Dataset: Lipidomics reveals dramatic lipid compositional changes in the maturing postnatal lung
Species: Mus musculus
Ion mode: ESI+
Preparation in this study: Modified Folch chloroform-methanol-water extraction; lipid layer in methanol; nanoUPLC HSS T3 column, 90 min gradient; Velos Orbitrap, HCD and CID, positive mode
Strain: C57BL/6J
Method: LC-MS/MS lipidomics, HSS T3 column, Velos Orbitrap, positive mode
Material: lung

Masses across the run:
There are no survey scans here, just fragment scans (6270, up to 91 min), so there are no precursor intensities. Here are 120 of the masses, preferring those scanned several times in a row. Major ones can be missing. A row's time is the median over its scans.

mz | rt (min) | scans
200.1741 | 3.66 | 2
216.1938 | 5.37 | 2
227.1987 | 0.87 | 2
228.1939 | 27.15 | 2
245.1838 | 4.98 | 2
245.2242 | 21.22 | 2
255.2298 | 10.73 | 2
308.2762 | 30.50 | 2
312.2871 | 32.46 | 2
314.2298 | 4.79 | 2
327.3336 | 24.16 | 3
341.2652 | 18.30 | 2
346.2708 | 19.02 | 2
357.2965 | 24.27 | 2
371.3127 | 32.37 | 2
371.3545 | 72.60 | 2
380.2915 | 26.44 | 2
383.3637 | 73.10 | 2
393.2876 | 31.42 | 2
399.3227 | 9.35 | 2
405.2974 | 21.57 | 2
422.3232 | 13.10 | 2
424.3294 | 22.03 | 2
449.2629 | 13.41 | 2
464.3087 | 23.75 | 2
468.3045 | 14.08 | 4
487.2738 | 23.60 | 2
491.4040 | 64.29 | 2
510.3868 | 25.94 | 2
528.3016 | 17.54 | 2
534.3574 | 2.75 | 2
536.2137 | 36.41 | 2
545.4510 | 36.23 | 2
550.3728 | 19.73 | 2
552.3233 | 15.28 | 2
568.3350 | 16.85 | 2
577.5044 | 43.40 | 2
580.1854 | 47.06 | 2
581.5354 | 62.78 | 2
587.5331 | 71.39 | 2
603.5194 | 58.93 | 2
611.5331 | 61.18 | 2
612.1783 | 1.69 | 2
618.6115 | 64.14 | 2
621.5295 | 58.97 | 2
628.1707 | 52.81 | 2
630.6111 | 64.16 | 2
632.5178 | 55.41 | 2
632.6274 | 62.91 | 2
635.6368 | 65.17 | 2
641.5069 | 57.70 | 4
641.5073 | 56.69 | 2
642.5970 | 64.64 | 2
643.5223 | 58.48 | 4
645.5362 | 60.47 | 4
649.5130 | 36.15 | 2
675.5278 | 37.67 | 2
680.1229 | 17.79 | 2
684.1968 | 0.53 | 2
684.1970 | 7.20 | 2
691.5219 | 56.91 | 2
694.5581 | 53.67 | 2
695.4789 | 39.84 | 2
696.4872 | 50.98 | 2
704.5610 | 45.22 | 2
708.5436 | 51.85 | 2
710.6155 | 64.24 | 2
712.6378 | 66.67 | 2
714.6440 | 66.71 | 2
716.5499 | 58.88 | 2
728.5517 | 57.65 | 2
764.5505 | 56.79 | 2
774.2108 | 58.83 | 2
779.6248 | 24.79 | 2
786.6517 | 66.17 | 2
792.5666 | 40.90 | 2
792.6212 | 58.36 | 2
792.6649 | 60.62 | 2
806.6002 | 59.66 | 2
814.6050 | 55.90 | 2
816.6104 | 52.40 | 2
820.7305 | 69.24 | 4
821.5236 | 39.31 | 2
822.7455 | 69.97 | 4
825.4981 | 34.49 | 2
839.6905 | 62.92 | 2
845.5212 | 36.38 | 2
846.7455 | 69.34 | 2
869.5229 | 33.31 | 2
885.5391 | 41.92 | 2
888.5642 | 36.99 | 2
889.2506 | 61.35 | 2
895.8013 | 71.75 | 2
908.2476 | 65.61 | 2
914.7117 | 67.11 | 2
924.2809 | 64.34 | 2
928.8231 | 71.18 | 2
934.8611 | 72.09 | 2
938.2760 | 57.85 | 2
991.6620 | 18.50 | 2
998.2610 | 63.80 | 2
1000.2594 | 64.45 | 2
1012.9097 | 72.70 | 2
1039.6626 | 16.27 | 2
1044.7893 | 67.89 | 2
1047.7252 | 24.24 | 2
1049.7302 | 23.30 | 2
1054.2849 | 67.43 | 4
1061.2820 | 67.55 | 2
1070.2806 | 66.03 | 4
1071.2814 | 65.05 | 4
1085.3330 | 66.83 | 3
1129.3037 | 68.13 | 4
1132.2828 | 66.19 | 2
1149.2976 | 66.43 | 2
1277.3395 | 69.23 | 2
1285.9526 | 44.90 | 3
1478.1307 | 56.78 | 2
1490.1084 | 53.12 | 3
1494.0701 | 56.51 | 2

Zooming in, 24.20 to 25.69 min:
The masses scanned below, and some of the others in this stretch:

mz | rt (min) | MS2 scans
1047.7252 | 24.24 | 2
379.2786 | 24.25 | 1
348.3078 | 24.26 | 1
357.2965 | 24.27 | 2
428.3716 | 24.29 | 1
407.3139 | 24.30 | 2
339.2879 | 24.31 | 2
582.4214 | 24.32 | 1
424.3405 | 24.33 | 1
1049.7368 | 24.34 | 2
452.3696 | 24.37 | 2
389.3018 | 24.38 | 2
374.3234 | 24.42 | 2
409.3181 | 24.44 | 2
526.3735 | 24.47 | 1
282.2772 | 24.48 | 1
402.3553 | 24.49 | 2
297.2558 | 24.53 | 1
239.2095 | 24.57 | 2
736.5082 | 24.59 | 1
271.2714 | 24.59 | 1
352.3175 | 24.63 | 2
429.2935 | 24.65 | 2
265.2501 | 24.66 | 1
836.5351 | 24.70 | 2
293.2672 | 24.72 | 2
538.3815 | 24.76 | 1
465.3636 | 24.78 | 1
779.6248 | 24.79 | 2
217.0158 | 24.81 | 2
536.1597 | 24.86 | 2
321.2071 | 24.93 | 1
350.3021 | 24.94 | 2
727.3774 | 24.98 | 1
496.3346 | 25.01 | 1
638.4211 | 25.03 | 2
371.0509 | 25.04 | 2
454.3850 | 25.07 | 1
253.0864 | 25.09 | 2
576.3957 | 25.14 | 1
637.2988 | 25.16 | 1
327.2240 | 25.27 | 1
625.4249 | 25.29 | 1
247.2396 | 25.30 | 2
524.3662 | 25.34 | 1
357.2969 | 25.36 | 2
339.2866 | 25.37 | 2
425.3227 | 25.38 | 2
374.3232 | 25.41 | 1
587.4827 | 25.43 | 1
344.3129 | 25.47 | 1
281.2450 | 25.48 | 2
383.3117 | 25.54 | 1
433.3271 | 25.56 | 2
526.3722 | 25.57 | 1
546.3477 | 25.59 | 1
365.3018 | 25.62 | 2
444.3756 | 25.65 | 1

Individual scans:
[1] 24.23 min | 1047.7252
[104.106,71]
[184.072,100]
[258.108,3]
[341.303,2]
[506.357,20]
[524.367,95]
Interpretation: The ion is C52H109N2O14P2+. (p = 0.99). Class: Glycerophospholipids.
Annotated peaks: 104.106 = C5H14NO+; 184.072 = C5H15NO4P+; 506.357 = C26H53NO6P+

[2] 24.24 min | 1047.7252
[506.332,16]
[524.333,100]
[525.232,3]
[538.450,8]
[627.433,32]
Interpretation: The ion is C52H109N2O14P2+. This scan alone may not settle the call. Much of the strong signal is not assigned to this ion.

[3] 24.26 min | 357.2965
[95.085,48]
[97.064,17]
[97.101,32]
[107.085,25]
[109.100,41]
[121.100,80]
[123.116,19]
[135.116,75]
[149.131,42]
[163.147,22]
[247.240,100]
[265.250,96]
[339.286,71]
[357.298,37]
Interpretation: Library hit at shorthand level: MG 18:1 | C21H40O4 | [M+H]+. Double-bond position and branching are not determined.
Annotated peaks: 95.085 = C7H11+; 97.064 = C6H9O+; 97.101 = C7H13+; 107.085 = C8H11+; 109.100 = C8H13+; 121.100 = C9H13+; 123.116 = C9H15+; 135.116 = C10H15+; 149.131 = C11H17+; 163.147 = C12H19+; 247.240 = C18H31+; 265.250 = C18H33O+ (C3H8O3 lost); 339.286 = C21H39O3+ (H2O lost); 357.298 = C21H41O4+ precursor

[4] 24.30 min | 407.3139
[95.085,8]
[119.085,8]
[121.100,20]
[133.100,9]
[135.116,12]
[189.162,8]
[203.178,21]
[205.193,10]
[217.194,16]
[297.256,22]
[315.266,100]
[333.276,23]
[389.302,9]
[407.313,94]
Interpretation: C25H43O4+; most likely C25H42O4 as [M+H]+. No structure assigned. (p = 0.98).
Annotated peaks: 95.085 = C7H11+; 119.085 = C9H11+; 121.100 = C9H13+; 133.100 = C10H13+; 135.116 = C10H15+; 189.162 = C14H21+; 203.178 = C15H23+; 205.193 = C15H25+; 217.194 = C16H25+; 297.256 = C22H33+; 315.266 = C22H35O+ (C3H8O3 lost); 333.276 = C22H37O2+ (C3H6O2 lost); 389.302 = C25H41O3+ (H2O lost); 407.313 = C25H43O4+ precursor

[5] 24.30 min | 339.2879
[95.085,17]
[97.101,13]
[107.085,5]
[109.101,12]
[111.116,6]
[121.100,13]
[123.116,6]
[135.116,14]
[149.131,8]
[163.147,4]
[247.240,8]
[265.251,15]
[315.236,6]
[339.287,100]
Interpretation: The ion is C21H39O3+. (p = 1.00).
Annotated peaks: 95.085 = C7H11+; 97.101 = C7H13+; 107.085 = C8H11+; 109.101 = C8H13+; 111.116 = C8H15+; 121.100 = C9H13+; 123.116 = C9H15+; 135.116 = C10H15+; 149.131 = C11H17+; 163.147 = C12H19+; 247.240 = C18H31+ (C3H8O3 lost); 265.251 = C18H33O+ (C3H6O2 lost); 339.287 = C21H39O3+ precursor

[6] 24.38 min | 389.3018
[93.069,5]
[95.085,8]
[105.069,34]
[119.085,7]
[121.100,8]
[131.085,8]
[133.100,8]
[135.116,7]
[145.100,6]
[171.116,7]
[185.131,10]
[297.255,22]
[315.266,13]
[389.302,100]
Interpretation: Comes out with scan 4, and the two masses fit one molecule, C25H42O4, as [M+H]+ there and [M+H-H2O]+ here. That would make the ion C25H41O3+.
Annotated peaks: 93.069 = C7H9+; 95.085 = C7H11+; 105.069 = C8H9+; 119.085 = C9H11+; 121.100 = C9H13+; 131.085 = C10H11+; 133.100 = C10H13+; 135.116 = C10H15+; 145.100 = C11H13+; 171.116 = C13H15+; 185.131 = C14H17+; 297.255 = C22H33+ (C3H8O3 lost); 315.266 = C22H35O+ (C3H6O2 lost); 389.302 = C25H41O3+ precursor

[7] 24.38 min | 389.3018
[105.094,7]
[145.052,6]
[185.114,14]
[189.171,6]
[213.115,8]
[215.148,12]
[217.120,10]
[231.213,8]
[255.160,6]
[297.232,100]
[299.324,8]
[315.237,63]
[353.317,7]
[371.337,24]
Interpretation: Appears at about the same time as scan 4, and the two masses fit one molecule, C25H42O4, as [M+H]+ there and [M+H-H2O]+ here. That would make the ion C25H41O3+.

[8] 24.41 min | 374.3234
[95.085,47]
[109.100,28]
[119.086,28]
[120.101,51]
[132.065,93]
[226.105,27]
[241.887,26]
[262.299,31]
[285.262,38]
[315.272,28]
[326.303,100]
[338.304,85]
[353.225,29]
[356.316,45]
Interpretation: The ion is C21H44NO4+.

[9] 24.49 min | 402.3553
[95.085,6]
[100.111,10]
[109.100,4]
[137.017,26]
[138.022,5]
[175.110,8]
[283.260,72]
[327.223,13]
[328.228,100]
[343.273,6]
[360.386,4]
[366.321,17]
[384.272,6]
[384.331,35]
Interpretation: Low-mass fragments fit 100.111 C6H14N+, 95.085 C7H11+. Formula: undetermined. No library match.

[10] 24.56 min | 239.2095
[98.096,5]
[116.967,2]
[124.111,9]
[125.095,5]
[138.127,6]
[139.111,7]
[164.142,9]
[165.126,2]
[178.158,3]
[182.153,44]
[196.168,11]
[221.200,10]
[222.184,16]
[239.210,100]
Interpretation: C14H27N2O+; most likely C14H26N2O as [M+H]+. No structure assigned. (p = 0.72).
Annotated peaks: 98.096 = C6H12N+; 124.111 = C8H14N+; 125.095 = C8H13O+; 138.127 = C9H16N+; 139.111 = C9H15O+; 164.142 = C11H18N+ (C3H9NO lost); 165.126 = C11H17O+ (C3H10N2 lost); 178.158 = C12H20N+ (C2H7NO lost); 182.153 = C11H20NO+ (C3H7N lost); 196.168 = C12H22NO+ (C2H5N lost); 221.200 = C14H25N2+ (H2O lost); 222.184 = C14H24NO+ (NH3 lost); 239.210 = C14H27N2O+ precursor

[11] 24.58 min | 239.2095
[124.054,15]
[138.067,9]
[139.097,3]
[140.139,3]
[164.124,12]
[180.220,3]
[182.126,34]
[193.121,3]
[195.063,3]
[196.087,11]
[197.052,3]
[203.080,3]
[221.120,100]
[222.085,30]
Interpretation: The ion is C14H27N2O+. This scan alone may not settle the call. Much of the strong signal is not assigned to this ion.

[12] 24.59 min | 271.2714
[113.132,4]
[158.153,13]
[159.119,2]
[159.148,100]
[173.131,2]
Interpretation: Formula candidates: C16H35N2O+ 0.66. Top candidate: [M+H]+ of C16H34N2O. Assuming C16H35N2O+: assigned ions: 159.148 C8H19N2O+, 158.153 C9H20NO+. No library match.

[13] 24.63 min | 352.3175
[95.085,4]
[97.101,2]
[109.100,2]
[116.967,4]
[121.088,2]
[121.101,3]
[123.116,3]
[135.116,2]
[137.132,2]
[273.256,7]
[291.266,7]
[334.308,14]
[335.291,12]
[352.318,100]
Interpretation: Tentatively the lipid NAE 20:2 (C22H41NO2, [M+H]+). (p = 0.65).
Annotated peaks: 95.085 = C7H11+; 97.101 = C7H13+; 109.100 = C8H13+; 121.088 = C8H11N+•; 121.101 = C9H13+; 123.116 = C9H15+; 135.116 = C10H15+; 137.132 = C10H17+; 273.256 = C20H33+; 291.266 = C20H35O+ (C2H7NO lost); 334.308 = C22H40NO+ (H2O lost); 335.291 = C22H39O2+ (NH3 lost); 352.318 = C22H42NO2+ precursor

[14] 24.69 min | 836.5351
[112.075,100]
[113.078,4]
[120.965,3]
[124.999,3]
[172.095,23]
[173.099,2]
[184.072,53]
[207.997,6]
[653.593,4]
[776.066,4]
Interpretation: C46H79NO10P+; most likely C46H78NO10P as [M+H]+. No structure assigned. (p = 0.71).
Annotated peaks: 112.075 = C6H10NO+; 172.095 = C8H14NO3+; 184.072 = C5H15NO4P+

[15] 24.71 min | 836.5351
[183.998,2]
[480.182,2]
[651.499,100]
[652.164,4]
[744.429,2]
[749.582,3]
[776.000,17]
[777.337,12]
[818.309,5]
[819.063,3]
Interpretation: Ion formula probably C46H79NO10P+. This scan alone may not settle the call.

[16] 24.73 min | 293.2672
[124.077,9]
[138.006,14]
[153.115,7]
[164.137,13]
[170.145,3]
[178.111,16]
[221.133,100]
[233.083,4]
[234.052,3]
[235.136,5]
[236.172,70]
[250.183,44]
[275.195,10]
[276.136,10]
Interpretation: The ion is C17H33N4+. This scan alone may not settle the call. Much of the strong signal is not assigned to this ion.

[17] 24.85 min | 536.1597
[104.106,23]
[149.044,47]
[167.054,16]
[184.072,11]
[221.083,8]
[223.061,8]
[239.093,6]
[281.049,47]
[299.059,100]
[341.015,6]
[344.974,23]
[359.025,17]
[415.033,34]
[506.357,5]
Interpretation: Low-mass fragments fit 149.044 C5H9O5+, 104.106 C5H14NO+. Often a marker: 104.106 (choline); isomers are possible. Formula: undetermined. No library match.

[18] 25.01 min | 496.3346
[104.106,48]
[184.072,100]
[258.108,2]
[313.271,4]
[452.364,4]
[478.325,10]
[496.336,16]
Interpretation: [M+H]+ of LPC 16:0, C24H50NO7P (rule-based lipid annotation). Branching and the place of the chain on the backbone are not determined.
Annotated peaks: 104.106 = C5H14NO+; 184.072 = C5H15NO4P+; 313.271 = C19H37O3+; 478.325 = C24H49NO6P+ (H2O lost); 496.336 = C24H51NO7P+ precursor

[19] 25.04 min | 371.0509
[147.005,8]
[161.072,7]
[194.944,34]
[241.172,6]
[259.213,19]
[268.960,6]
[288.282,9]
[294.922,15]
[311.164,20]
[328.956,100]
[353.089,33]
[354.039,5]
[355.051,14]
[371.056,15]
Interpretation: Reads as metal adduct ion. This scan alone may not settle the call. (p = 0.76)

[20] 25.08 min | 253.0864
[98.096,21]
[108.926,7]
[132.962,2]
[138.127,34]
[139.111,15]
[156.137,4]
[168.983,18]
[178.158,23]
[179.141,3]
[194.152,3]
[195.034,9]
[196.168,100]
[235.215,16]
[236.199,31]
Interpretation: Low-mass fragments fit 139.111 C9H15O+, 98.096 C6H12N+. Formula: undetermined. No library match.

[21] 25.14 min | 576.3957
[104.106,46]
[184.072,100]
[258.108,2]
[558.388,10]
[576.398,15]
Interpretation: [M+H]+ of LPC 22:2, C30H58NO7P (rule-based lipid annotation). Double-bond position and branching are not determined.
Annotated peaks: 104.106 = C5H14NO+; 184.072 = C5H15NO4P+; 558.388 = C30H57NO6P+ (H2O lost); 576.398 = C30H59NO7P+ precursor

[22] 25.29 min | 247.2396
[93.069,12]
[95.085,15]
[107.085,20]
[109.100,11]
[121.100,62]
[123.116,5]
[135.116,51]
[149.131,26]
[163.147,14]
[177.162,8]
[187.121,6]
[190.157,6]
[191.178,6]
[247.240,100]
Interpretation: The ion is C18H31+. (p = 1.00).
Annotated peaks: 93.069 = C7H9+; 95.085 = C7H11+; 107.085 = C8H11+; 109.100 = C8H13+; 121.100 = C9H13+; 123.116 = C9H15+; 135.116 = C10H15+; 149.131 = C11H17+ (C7H14 lost); 163.147 = C12H19+ (C6H12 lost); 177.162 = C13H21+ (C5H10 lost); 191.178 = C14H23+ (C4H8 lost); 247.240 = C18H31+ precursor

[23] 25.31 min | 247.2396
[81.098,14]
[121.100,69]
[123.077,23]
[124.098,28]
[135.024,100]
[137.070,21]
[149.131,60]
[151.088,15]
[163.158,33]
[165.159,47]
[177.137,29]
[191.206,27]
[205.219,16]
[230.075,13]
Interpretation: The ion is C18H31+. This scan alone may not settle the call. Much of the strong signal is not assigned to this ion.

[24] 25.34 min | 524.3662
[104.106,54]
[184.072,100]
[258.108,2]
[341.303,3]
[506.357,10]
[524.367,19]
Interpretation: Lipid: LPC 18:0 (C26H54NO7P, [M+H]+).
Annotated peaks: 104.106 = C5H14NO+; 184.072 = C5H15NO4P+; 506.357 = C26H53NO6P+ (H2O lost); 524.367 = C26H55NO7P+ precursor

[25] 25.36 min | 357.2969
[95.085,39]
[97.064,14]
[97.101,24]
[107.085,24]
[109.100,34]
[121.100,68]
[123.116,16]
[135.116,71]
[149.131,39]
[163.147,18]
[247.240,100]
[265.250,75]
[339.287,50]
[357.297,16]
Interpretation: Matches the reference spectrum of MG 18:1: C21H40O4, ion [M+H]+.
Annotated peaks: 95.085 = C7H11+; 97.064 = C6H9O+; 97.101 = C7H13+; 107.085 = C8H11+; 109.100 = C8H13+; 121.100 = C9H13+; 123.116 = C9H15+; 135.116 = C10H15+; 149.131 = C11H17+; 163.147 = C12H19+; 247.240 = C18H31+; 265.250 = C18H33O+ (C3H8O3 lost); 339.287 = C21H39O3+ (H2O lost); 357.297 = C21H41O4+ precursor

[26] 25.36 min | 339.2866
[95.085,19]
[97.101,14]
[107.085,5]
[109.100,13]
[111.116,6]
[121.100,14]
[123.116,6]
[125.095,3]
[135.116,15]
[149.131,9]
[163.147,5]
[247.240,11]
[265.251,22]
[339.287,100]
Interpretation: The ion is C21H39O3+. (p = 1.00).
Annotated peaks: 95.085 = C7H11+; 97.101 = C7H13+; 107.085 = C8H11+; 109.100 = C8H13+; 111.116 = C8H15+; 121.100 = C9H13+; 123.116 = C9H15+; 125.095 = C8H13O+; 135.116 = C10H15+; 149.131 = C11H17+; 163.147 = C12H19+; 247.240 = C18H31+ (C3H8O3 lost); 265.251 = C18H33O+ (C3H6O2 lost); 339.287 = C21H39O3+ precursor

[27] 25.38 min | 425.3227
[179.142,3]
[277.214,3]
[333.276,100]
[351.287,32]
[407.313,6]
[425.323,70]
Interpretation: C25H45O5+; most likely C25H44O5 as [M+H]+. No structure assigned. (p = 0.97). Class: Fatty Acyls.
Ranked candidates for C25H44O5 [M+H]+: 0.16 CCCCCc1oc(CCCCCCCCCCC(=O)OCC(O)CO)c(C)c1C (in silico); 0.05 CCCCCc1oc(CCCCCCCCCCC(=O)OC(CO)CO)c(C)c1C (in silico); 0.79 something else
Annotated peaks: 333.276 = C22H37O2+ (C3H8O3 lost); 351.287 = C22H39O3+ (C3H6O2 lost); 407.313 = C25H43O4+ (H2O lost); 425.323 = C25H45O5+ precursor

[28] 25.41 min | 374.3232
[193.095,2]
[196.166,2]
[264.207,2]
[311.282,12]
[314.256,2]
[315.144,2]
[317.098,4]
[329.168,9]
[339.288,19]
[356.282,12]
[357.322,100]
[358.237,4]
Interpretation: The ion is C21H44NO4+. (p = 0.92).
Annotated peaks: 339.288 = C21H39O3+ (H2O + NH3 lost)

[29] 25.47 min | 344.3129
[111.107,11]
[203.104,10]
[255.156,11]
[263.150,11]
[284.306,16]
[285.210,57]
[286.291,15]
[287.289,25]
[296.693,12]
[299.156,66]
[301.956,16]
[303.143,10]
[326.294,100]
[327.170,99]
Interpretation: Ion formula probably C20H42NO3+. Much of the strong signal is not assigned to this ion.

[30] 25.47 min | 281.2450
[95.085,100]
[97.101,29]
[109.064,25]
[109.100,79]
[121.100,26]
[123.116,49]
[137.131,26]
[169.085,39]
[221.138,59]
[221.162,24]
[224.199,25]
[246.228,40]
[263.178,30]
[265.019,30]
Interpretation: The ion is C18H33O2+. (p = 0.99).
Annotated peaks: 95.085 = C7H11+; 97.101 = C7H13+; 109.064 = C7H9O+; 109.100 = C8H13+; 121.100 = C9H13+; 123.116 = C9H15+; 137.131 = C10H17+

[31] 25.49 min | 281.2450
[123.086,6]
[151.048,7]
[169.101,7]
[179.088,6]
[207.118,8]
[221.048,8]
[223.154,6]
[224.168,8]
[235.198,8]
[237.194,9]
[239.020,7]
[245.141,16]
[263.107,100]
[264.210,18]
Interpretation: The ion is C18H33O2+. This scan alone may not settle the call. Much of the strong signal is not assigned to this ion.

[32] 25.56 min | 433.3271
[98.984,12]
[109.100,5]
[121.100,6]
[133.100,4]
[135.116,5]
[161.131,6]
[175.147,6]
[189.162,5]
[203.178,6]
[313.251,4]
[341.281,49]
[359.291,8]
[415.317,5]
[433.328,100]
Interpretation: The ion is C27H45O4+. (p = 1.00).
Annotated peaks: 109.100 = C8H13+; 121.100 = C9H13+; 133.100 = C10H13+; 135.116 = C10H15+; 161.131 = C12H17+; 175.147 = C13H19+; 189.162 = C14H21+; 203.178 = C15H23+; 313.251 = C22H33O+; 341.281 = C24H37O+ (C3H8O3 lost); 359.291 = C24H39O2+ (C3H6O2 lost); 415.317 = C27H43O3+ (H2O lost); 433.328 = C27H45O4+ precursor

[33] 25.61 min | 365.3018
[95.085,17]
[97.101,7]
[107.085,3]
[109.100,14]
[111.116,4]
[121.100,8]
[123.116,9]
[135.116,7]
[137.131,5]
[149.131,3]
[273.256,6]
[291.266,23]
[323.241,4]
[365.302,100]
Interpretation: Tentatively the lipid MG 20:2 (C23H42O4, [M+H-H2O]+). (p = 0.83).
Annotated peaks: 95.085 = C7H11+; 97.101 = C7H13+; 107.085 = C8H11+; 109.100 = C8H13+; 111.116 = C8H15+; 121.100 = C9H13+; 123.116 = C9H15+; 135.116 = C10H15+; 137.131 = C10H17+; 149.131 = C11H17+; 273.256 = C20H33+ (C3H8O3 lost); 291.266 = C20H35O+ (C3H6O2 lost); 365.302 = C23H41O3+ precursor

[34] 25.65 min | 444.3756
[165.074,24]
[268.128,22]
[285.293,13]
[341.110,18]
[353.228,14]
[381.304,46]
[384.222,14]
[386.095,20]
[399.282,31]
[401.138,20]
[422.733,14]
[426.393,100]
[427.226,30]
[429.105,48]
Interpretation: Low-mass fragments fit 165.074 C6H13O5+. Formula: undetermined. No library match.

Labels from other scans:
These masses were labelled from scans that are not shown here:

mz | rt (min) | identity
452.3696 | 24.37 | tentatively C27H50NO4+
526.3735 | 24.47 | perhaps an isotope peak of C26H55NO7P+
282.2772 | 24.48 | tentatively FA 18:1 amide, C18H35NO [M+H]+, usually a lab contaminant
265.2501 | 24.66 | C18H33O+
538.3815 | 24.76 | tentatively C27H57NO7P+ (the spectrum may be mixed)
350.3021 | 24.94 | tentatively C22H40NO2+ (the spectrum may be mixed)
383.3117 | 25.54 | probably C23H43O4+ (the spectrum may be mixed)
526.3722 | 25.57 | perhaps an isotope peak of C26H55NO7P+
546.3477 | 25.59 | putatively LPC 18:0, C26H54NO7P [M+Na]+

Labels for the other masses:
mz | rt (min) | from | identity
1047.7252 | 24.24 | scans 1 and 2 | C52H109N2O14P2+
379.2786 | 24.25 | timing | probably [M+Na]+ of the molecule that gives 357.2965 (putatively MG 18:1)
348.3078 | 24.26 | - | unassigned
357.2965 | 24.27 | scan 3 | putatively MG 18:1, C21H40O4 [M+H]+
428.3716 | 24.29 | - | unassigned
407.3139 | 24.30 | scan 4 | probably C25H42O4 [M+H]+
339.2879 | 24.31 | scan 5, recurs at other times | C21H39O3+ (perhaps background, or a peak's tail)
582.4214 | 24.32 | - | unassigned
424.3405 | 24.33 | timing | probably [M+NH4]+ of the molecule that gives 407.3139 (C25H42O4)
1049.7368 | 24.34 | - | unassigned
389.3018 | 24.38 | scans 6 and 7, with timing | probably [M+H-H2O]+ of the molecule that gives 407.3139 (C25H42O4)
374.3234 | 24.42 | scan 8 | probably C21H44NO4+
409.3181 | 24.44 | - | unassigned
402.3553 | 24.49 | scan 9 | unassigned
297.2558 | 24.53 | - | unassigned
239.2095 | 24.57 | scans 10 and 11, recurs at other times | probably C14H26N2O [M+H]+ (perhaps background, or a peak's tail)
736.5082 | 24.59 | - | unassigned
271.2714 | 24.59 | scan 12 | unassigned
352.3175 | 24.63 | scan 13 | tentatively NAE 20:2, C22H41NO2 [M+H]+
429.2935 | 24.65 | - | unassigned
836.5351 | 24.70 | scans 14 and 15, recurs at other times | probably C46H78NO10P [M+H]+ (perhaps background, or a peak's tail)
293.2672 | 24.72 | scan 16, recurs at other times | probably C17H33N4+ (the spectrum may be mixed) (perhaps background, or a peak's tail)
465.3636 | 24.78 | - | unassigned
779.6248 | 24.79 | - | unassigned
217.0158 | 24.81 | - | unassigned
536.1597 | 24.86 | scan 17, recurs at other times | unassigned (perhaps background, or a peak's tail)
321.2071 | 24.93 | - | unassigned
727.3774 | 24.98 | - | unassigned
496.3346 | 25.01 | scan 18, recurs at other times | LPC 16:0, C24H50NO7P [M+H]+ (perhaps background, or a peak's tail)
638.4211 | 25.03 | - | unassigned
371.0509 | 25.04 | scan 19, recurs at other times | probably a metal adduct ion (perhaps background, or a peak's tail)
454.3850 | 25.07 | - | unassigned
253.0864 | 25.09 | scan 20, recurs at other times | unassigned (perhaps background, or a peak's tail)
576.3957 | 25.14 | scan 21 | LPC 22:2, C30H58NO7P [M+H]+
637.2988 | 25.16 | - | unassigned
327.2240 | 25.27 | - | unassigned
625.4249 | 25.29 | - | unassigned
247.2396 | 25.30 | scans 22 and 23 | C18H31+
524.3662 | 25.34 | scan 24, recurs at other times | LPC 18:0, C26H54NO7P [M+H]+ (perhaps background, or a peak's tail)
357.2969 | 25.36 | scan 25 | putatively MG 18:1, C21H40O4 [M+H]+
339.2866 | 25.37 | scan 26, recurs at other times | C21H39O3+ (perhaps background, or a peak's tail)
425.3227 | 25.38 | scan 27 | probably C25H44O5 [M+H]+
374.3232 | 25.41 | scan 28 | C21H44NO4+
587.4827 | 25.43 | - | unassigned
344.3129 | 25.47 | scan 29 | tentatively C20H42NO3+ (the spectrum may be mixed)
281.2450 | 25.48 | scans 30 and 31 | C18H33O2+
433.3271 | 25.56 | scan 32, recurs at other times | C27H45O4+ (perhaps background, or a peak's tail)
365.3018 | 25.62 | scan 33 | tentatively MG 20:2, C23H42O4 [M+H-H2O]+
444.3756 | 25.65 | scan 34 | unassigned

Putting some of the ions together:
- At 24.27 min, 2 masses probably come from one molecule, putatively MG 18:1 (C21H40O4): 357.2965 [M+H]+ and 379.2786 [M+Na]+.
- At 24.30 min, 3 masses probably come from one molecule, C25H42O4: 407.3139 [M+H]+, 424.3405 [M+NH4]+ and 389.3018 [M+H-H2O]+.